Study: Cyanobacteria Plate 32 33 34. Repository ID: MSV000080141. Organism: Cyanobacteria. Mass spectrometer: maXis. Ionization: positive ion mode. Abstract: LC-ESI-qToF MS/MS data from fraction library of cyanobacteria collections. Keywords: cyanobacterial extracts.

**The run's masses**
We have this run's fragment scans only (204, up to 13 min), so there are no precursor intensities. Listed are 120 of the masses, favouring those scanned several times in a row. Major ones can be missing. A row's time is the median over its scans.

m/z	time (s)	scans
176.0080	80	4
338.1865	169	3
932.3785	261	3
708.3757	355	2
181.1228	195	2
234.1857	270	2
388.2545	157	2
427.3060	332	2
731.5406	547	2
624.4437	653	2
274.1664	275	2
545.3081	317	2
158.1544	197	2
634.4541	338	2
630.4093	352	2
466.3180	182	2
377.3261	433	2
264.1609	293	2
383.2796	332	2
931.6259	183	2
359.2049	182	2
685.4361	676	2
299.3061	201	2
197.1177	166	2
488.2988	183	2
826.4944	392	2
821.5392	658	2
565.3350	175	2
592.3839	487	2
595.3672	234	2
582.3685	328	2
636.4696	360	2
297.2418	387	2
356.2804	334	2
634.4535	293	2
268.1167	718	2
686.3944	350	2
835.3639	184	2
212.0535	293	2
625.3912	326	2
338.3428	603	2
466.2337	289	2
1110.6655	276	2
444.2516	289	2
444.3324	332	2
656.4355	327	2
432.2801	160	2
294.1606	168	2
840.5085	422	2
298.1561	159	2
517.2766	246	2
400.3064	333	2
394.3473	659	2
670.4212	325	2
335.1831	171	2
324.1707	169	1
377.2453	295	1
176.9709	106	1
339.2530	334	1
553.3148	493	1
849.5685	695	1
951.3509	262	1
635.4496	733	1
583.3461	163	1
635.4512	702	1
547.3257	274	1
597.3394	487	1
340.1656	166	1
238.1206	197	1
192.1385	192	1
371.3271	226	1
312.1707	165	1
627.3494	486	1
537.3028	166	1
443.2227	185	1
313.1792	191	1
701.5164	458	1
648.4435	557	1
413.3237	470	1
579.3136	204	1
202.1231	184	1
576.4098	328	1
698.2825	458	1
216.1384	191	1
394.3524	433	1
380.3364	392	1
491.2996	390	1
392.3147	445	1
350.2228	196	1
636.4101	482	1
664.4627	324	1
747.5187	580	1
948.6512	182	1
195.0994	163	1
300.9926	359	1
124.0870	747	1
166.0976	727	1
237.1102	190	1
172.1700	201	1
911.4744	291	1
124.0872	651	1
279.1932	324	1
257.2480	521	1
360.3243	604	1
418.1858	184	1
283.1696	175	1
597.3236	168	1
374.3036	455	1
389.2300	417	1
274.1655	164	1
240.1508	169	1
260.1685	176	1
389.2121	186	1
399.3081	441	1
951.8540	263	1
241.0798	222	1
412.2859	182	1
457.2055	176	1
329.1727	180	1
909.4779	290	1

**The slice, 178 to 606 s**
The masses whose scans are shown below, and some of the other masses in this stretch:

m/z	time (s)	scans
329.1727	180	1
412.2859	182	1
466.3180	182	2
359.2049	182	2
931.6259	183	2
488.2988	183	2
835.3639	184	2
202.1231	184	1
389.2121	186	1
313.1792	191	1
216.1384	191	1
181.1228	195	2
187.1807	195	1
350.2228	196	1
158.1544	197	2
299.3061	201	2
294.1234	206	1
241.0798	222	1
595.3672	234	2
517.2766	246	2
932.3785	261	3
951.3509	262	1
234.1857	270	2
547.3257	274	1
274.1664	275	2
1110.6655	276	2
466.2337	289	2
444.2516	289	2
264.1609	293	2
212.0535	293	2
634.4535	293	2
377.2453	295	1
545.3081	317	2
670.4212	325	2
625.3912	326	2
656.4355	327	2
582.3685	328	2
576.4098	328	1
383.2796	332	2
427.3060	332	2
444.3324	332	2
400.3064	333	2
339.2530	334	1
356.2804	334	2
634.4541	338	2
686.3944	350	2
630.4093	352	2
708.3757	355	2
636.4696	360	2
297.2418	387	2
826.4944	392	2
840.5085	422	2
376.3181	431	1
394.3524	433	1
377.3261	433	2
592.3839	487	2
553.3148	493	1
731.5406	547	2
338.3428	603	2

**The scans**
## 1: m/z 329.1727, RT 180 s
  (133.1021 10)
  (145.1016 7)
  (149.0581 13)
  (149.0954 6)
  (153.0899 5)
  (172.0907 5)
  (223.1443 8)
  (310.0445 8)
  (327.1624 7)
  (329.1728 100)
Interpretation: Best ion formula, uncertain: C18H26NaO4+. Confidence 0.82.
Peaks: 133.1021 = C10H13+; 145.1016 = C11H13+; 149.0581 = C7H10NaO2+; 149.0954 = C10H13O+; 153.0899 = C9H13O2+; 329.1728 = precursor

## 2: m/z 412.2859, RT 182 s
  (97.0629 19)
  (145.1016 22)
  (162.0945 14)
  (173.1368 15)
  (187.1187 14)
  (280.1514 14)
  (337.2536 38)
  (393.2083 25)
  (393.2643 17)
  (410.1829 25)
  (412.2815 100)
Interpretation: Best ion formula, uncertain: C26H38NO3+. A better scan would help confirm this.

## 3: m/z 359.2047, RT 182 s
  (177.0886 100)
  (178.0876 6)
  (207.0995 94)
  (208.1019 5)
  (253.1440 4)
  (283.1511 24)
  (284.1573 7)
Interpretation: The ion is C14H27N6O5+. Confidence 0.97. Class: Organonitrogen compounds.
Peaks: 177.0886 = C7H9N6+; 207.0995 = C10H13N3O2+•; 283.1511 = C11H19N6O3+

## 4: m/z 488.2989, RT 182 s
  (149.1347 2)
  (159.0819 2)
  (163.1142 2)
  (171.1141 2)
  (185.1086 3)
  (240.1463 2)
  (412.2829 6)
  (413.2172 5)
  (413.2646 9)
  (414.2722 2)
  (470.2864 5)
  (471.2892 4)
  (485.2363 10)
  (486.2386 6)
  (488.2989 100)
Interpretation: The ion is C26H43NNaO6+.

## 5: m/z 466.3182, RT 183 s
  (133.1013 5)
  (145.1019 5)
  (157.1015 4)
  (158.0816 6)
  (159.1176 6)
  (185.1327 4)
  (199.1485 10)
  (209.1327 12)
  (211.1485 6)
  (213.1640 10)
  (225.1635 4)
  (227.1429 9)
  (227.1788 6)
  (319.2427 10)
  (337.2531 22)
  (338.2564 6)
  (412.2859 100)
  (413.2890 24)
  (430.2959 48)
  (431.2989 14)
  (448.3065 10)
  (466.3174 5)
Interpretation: [M+H]+ of glycocholic acid (C26H43NO6); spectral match. CC(CCC(=O)NCC(=O)O)C1CCC2C3C(O)CC4CC(O)CCC4(C)C3CC(O)C12C Stereochemistry is not determined. Compound class: Lipids and lipid-like molecules > Steroids and steroid derivatives.
Peaks: 157.1015 = C12H13+; 158.0816 = C7H12NO3+ from *C(C)CCC(=O)NCC(=O)O; 159.1176 = C12H15+; 185.1327 = C14H17+; 199.1485 = C15H19+; 209.1327 = C16H17+; 211.1485 = C16H19+; 213.1640 = C16H21+; 225.1635 = C17H21+; 227.1429 = C16H19O+; 227.1788 = C17H23+; 319.2427 = C24H31+; 337.2531 = C24H33O+; 412.2859 = C26H38NO3+; 430.2959 = C26H40NO4+; 448.3065 = C26H42NO5+; 466.3174 = precursor

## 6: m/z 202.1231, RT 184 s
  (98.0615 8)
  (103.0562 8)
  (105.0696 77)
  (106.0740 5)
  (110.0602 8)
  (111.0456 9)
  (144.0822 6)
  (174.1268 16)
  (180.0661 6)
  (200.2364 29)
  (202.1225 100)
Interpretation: Best ion formula, uncertain: C13H16NO+. Another ion of the same compound would help confirm this. Confidence 0.89.
Peaks: 105.0696 = C8H9+; 110.0602 = C6H8NO+; 174.1268 = C12H16N+; 202.1225 = precursor

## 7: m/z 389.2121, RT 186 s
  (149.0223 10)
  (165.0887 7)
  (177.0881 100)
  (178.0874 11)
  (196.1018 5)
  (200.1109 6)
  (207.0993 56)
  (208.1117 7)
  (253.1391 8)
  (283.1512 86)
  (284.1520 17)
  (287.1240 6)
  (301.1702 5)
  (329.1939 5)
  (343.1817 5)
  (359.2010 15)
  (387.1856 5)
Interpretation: Best ion formula, uncertain: C15H29N6O6+. A better scan would help confirm this. Confidence 0.83.
Peaks: 149.0223 = C8H5O3+; 165.0887 = C6H9N6+; 207.0993 = C8H11N6O+; 283.1512 = C11H19N6O3+; 329.1939 = C13H25N6O4+

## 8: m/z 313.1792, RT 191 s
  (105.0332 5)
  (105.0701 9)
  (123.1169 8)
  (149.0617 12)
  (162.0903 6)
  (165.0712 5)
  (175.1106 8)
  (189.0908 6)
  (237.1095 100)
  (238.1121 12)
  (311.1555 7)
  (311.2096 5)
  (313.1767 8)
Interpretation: Best ion formula, uncertain: C18H26NaO3+. Another ion of the same compound would help confirm this. Much of the strong signal is not assigned to this ion.

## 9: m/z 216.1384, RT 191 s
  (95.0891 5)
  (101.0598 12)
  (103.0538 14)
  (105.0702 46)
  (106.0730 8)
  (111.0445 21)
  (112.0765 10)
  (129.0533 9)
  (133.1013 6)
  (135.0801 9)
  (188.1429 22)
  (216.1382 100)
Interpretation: Likely formula C14H17NO ([M+H]+, ion C14H18NO+). Confidence 0.88.
Peaks: 103.0538 = C8H7+; 105.0702 = C8H9+; 112.0765 = C6H10NO+; 133.1013 = C10H13+; 135.0801 = C9H11O+; 188.1429 = C13H18N+; 216.1382 = precursor

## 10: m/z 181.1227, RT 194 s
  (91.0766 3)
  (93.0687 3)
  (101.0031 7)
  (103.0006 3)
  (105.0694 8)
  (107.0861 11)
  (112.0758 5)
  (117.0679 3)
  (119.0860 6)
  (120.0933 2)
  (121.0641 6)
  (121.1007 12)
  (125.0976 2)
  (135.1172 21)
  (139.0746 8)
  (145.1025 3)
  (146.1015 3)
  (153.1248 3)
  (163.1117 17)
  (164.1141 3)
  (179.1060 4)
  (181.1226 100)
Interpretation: Likely Dihydroactinidiolide, CC1(C)CCCC2(C)OC(=O)C=C12 (C11H16O2, [M+H]+). Confidence 0.79. Class: Benzofurans.
Ranked candidates for C11H16O2 [M+H]+: Dihydroactinidiolide, CC1(C)CCCC2(C)OC(=O)C=C12, p=79%; other, p=21%
Peaks: 93.0687 = C7H9+; 105.0694 = C8H9+; 107.0861 = C8H11+; 119.0860 = C9H11+; 120.0933 = C9H12+•; 121.0641 = C8H9O+; 121.1007 = C9H13+; 135.1172 = C10H15+; 139.0746 = C8H11O2+; 163.1117 = C11H15O+; 181.1226 = precursor

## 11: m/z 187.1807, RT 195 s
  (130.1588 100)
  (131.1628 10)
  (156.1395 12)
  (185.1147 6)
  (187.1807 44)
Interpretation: Likely formula C10H22N2O ([M+H]+, ion C10H23N2O+). Confidence 0.97. Class: Organic carbonic acids and derivatives.
Ranked candidates for C10H22N2O [M+H]+: 1,1-dibutyl-3-methylurea, CCCCN(CCCC)C(=O)NC, p=14%; other, p=86%
Peaks: 130.1588 = C8H20N+; 187.1807 = precursor

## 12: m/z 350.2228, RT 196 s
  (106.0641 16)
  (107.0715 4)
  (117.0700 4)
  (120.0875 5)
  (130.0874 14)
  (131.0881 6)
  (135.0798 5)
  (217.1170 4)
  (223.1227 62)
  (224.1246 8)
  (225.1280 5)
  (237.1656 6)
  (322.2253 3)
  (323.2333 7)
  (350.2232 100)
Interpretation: Best ion formula, uncertain: C22H28N3O+. Confidence 0.61.
Peaks: 106.0641 = C7H8N+; 117.0700 = C9H9+; 135.0798 = C9H11O+; 223.1227 = C15H15N2+; 322.2253 = C21H28N3+; 350.2232 = precursor

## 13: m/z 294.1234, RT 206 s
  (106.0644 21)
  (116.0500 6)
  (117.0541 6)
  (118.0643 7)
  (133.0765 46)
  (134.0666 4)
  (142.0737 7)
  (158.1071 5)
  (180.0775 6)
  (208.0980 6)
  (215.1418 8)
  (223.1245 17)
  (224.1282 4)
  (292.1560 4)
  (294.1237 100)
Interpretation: Likely formula C17H15N3O2 ([M+H]+, ion C17H16N3O2+). Confidence 0.79.
Peaks: 106.0644 = C7H8N+; 116.0500 = C8H6N+; 118.0643 = C8H8N+; 133.0765 = C8H9N2+; 180.0775 = C8H10N3O2+; 208.0980 = C14H12N2+•; 294.1237 = precursor

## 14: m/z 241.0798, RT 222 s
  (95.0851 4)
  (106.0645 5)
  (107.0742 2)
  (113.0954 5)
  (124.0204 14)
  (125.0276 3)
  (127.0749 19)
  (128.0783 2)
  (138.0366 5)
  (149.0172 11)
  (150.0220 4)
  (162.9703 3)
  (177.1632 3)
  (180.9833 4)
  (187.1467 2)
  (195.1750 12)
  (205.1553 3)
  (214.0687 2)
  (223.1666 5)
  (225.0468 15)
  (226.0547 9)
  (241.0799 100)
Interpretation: Best ion formula, uncertain: C14H13N2S+.

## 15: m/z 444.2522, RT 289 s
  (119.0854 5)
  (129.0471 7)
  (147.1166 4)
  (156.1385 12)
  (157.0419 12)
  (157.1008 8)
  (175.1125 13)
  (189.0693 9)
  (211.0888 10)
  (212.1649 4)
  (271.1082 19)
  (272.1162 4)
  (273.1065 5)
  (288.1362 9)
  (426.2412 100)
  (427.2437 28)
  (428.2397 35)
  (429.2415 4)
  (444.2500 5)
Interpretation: Neutral losses: H2O to 426.2412. Small ions: 157.1008 C12H13+, 156.1385 C9H18NO+.

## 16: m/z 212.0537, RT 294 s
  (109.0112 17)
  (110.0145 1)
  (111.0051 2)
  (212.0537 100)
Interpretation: The ion is C13H10NS+. Confidence 1.00. Class: Benzothiazoles.
Peaks: 109.0112 = C6H5S+; 212.0537 = precursor

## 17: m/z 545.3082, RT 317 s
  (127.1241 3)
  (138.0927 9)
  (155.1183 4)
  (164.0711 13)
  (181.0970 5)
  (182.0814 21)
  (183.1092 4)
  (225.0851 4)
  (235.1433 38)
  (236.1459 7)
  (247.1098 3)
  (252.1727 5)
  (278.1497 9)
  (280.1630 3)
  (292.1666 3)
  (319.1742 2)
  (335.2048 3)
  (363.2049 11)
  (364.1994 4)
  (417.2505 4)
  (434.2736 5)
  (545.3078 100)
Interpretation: Small ions: 155.1183 C8H15N2O+.

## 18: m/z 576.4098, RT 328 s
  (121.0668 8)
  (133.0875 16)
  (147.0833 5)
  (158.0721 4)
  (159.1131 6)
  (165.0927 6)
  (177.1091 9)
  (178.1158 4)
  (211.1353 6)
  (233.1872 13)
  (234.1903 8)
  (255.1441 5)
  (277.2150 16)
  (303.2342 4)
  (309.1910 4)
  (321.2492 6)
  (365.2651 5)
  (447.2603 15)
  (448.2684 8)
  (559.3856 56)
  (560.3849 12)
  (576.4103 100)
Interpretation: The ion is C30H58NO9+. Confidence 1.00. Class: Benzene and substituted derivatives.
Peaks: 255.1441 = C10H23O7+; 277.2150 = C18H29O2+; 309.1910 = C14H29O7+; 447.2603 = C22H39O9+; 559.3856 = C30H55O9+; 576.4103 = precursor

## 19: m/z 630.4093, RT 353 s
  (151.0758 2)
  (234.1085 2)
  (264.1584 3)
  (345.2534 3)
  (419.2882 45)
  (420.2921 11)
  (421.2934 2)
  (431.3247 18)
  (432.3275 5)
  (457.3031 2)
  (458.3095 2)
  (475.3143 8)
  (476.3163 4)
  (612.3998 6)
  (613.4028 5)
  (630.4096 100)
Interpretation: [M+Na]+ of C33H57N3O7; a weak lead is Malyngamide X, CCCCCCCC(CC=CCCC(=O)N(C)C(C)C(=O)NC(C)C(O)C(C)C(=O)N1C(=O)C=C(OC)C1C(C)C)OC or something close to it. Confidence 0.66. Class: Carboxylic acids and derivatives.
Peaks: 151.0758 = C9H11O2+; 612.3998 = C33H55N3NaO6+; 613.4028 = C33H56N3NaO6+•; 630.4096 = precursor

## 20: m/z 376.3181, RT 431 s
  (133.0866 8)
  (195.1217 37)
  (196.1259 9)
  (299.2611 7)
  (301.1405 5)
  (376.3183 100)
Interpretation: Small ions: 133.0866 C6H13O3+. Commonly read as 133.0866 (polyethylene glycol unit), though other structures fit. Formula candidates: C19H42N3O4+, score 0.16.

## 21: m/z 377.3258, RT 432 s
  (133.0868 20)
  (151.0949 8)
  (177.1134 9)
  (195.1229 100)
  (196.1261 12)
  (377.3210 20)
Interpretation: [M+H]+ of C21H44O5; a weak lead is 2-[2-[2-(2-tridecoxyethoxy)ethoxy]ethoxy]ethanol, CCCCCCCCCCCCCOCCOCCOCCOCCO or something close to it. Confidence 0.57. Class: Organooxygen compounds.
Peaks: 195.1229 = C8H19O5+

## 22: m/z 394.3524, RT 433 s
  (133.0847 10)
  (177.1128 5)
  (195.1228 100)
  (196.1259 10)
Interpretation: Elutes with scan 21, and the two masses fit one molecule, C21H44O5, as [M+H]+ there and [M+NH4]+ here. The ion is then C21H48NO5+.
Ranked candidates for C21H44O5 [M+NH4]+: 2-[2-[2-(2-tridecoxyethoxy)ethoxy]ethoxy]ethanol, CCCCCCCCCCCCCOCCOCCOCCOCCO, p=43%; 2-[2-[2-(2-tridecan-7-yloxyethoxy)ethoxy]ethoxy]ethanol, CCCCCCC(CCCCCC)OCCOCCOCCOCCO, p=3%; CCCCCCCCCCCC(C)OCCOCCOCCOCCO (in silico), p=3%; other, p=51%
Peaks: 195.1228 = C8H19O5+

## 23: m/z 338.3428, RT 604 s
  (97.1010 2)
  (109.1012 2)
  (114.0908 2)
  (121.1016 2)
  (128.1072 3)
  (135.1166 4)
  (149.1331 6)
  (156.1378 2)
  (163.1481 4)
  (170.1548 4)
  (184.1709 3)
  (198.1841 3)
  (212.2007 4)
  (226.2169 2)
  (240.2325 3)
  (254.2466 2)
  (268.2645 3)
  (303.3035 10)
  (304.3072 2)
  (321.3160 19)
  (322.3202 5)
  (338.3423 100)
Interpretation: FA 22:1 amide, C22H43NO, [M+H]+ (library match). Belongs to fatty acid amide.
Peaks: 97.1010 = C7H13+; 109.1012 = C8H13+; 114.0908 = C6H12NO+; 121.1016 = C9H13+; 128.1072 = C7H14NO+; 135.1166 = C10H15+; 149.1331 = C11H17+; 156.1378 = C9H18NO+; 163.1481 = C12H19+; 170.1548 = C10H20NO+; 198.1841 = C12H24NO+; 212.2007 = C13H26NO+; 226.2169 = C14H28NO+; 240.2325 = C15H30NO+; 254.2466 = C16H32NO+; 268.2645 = C17H34NO+; 303.3035 = C22H39+; 321.3160 = C22H41O+; 338.3423 = precursor

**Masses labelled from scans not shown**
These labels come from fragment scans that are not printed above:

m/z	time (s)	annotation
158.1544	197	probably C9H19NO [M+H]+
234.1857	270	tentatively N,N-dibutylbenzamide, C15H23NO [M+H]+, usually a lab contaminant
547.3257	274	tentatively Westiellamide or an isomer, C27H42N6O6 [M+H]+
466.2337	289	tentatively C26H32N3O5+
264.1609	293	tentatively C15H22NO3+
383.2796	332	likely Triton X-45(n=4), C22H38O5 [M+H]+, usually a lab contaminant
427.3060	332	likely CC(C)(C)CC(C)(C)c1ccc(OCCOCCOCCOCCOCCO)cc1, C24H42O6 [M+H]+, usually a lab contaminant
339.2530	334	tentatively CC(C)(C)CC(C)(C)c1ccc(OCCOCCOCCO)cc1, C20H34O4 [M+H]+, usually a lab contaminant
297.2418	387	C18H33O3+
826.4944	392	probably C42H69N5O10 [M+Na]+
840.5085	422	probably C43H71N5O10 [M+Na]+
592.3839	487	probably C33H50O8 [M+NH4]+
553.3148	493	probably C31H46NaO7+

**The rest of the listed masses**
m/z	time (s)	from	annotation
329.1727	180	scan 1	tentatively C18H26NaO4+
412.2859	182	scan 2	tentatively C26H38NO3+
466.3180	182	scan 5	putatively glycocholic acid, C26H43NO6 [M+H]+
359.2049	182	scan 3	C14H27N6O5+
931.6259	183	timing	probably [2M+H]+ of the molecule that gives 466.3180 (putatively glycocholic acid)
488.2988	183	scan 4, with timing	probably [M+Na]+ of the molecule that gives 466.3180 (putatively glycocholic acid)
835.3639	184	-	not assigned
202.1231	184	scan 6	tentatively C13H16NO+
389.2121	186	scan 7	tentatively C15H29N6O6+
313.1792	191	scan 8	tentatively C18H26NaO3+ (the spectrum may be mixed)
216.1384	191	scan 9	probably C14H17NO [M+H]+
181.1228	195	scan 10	likely Dihydroactinidiolide, C11H16O2 [M+H]+
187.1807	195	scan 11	probably C10H22N2O [M+H]+
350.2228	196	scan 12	tentatively C22H28N3O+
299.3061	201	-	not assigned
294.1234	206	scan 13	probably C17H15N3O2 [M+H]+
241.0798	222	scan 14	tentatively C14H13N2S+
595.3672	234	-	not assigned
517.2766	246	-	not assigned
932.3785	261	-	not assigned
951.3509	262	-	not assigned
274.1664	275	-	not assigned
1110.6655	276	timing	probably [2M+NH4]+ of the molecule that gives 547.3257 (tentatively Westiellamide or an isomer)
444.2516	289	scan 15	not assigned
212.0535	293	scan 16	C13H10NS+
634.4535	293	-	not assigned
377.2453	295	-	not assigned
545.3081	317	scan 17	not assigned
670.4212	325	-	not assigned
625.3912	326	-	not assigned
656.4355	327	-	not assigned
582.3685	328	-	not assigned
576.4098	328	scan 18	C30H58NO9+
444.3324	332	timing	probably [M+NH4]+ of the molecule that gives 427.3060 (likely CC(C)(C)CC(C)(C)c1ccc(OCCOCCOCCOCCOCCO)cc1), usually a lab contaminant
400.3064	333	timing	probably [M+NH4]+ of the molecule that gives 383.2796 (likely Triton X-45(n=4)), usually a lab contaminant
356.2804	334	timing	probably [M+NH4]+ of the molecule that gives 339.2530 (tentatively CC(C)(C)CC(C)(C)c1ccc(OCCOCCOCCO)cc1), usually a lab contaminant
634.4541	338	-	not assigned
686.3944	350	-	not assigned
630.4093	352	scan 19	tentatively Malyngamide X or an isomer, C33H57N3O7 [M+Na]+
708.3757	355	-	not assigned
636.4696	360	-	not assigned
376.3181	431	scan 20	not assigned
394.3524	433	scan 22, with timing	probably [M+NH4]+ of the molecule that gives 377.3261 (C21H44O5), usually a lab contaminant
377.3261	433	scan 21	tentatively 2-[2-[2-(2-tridecoxyethoxy)ethoxy]ethoxy]ethanol or an isomer, C21H44O5 [M+H]+, usually a lab contaminant
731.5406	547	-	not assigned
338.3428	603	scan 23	putatively FA 22:1 amide, C22H43NO [M+H]+, usually a lab contaminant

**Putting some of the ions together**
- At 182 s, 3 masses probably come from one molecule, putatively glycocholic acid (C26H43NO6): 466.3180 [M+H]+, 488.2988 [M+Na]+ and 931.6259 [2M+H]+.
- At 274 s, 2 masses probably come from one molecule, tentatively Westiellamide or an isomer (C27H42N6O6): 547.3257 [M+H]+ and 1110.6655 [2M+NH4]+.
- At 332 s, 2 masses probably come from one molecule, likely Triton X-45(n=4) (C22H38O5), usually a lab contaminant: 383.2796 [M+H]+ and 400.3064 [M+NH4]+.
- At 332 s, 2 masses probably come from one molecule, likely CC(C)(C)CC(C)(C)c1ccc(OCCOCCOCCOCCOCCO)cc1 (C24H42O6), usually a lab contaminant: 427.3060 [M+H]+ and 444.3324 [M+NH4]+.
- At 334 s, 2 masses probably come from one molecule, tentatively CC(C)(C)CC(C)(C)c1ccc(OCCOCCOCCO)cc1 (C20H34O4), usually a lab contaminant: 339.2530 [M+H]+ and 356.2804 [M+NH4]+.
- At 433 s, 2 masses probably come from one molecule, tentatively 2-[2-[2-(2-tridecoxyethoxy)ethoxy]ethoxy]ethanol or an isomer (C21H44O5), usually a lab contaminant: 377.3261 [M+H]+ and 394.3524 [M+NH4]+.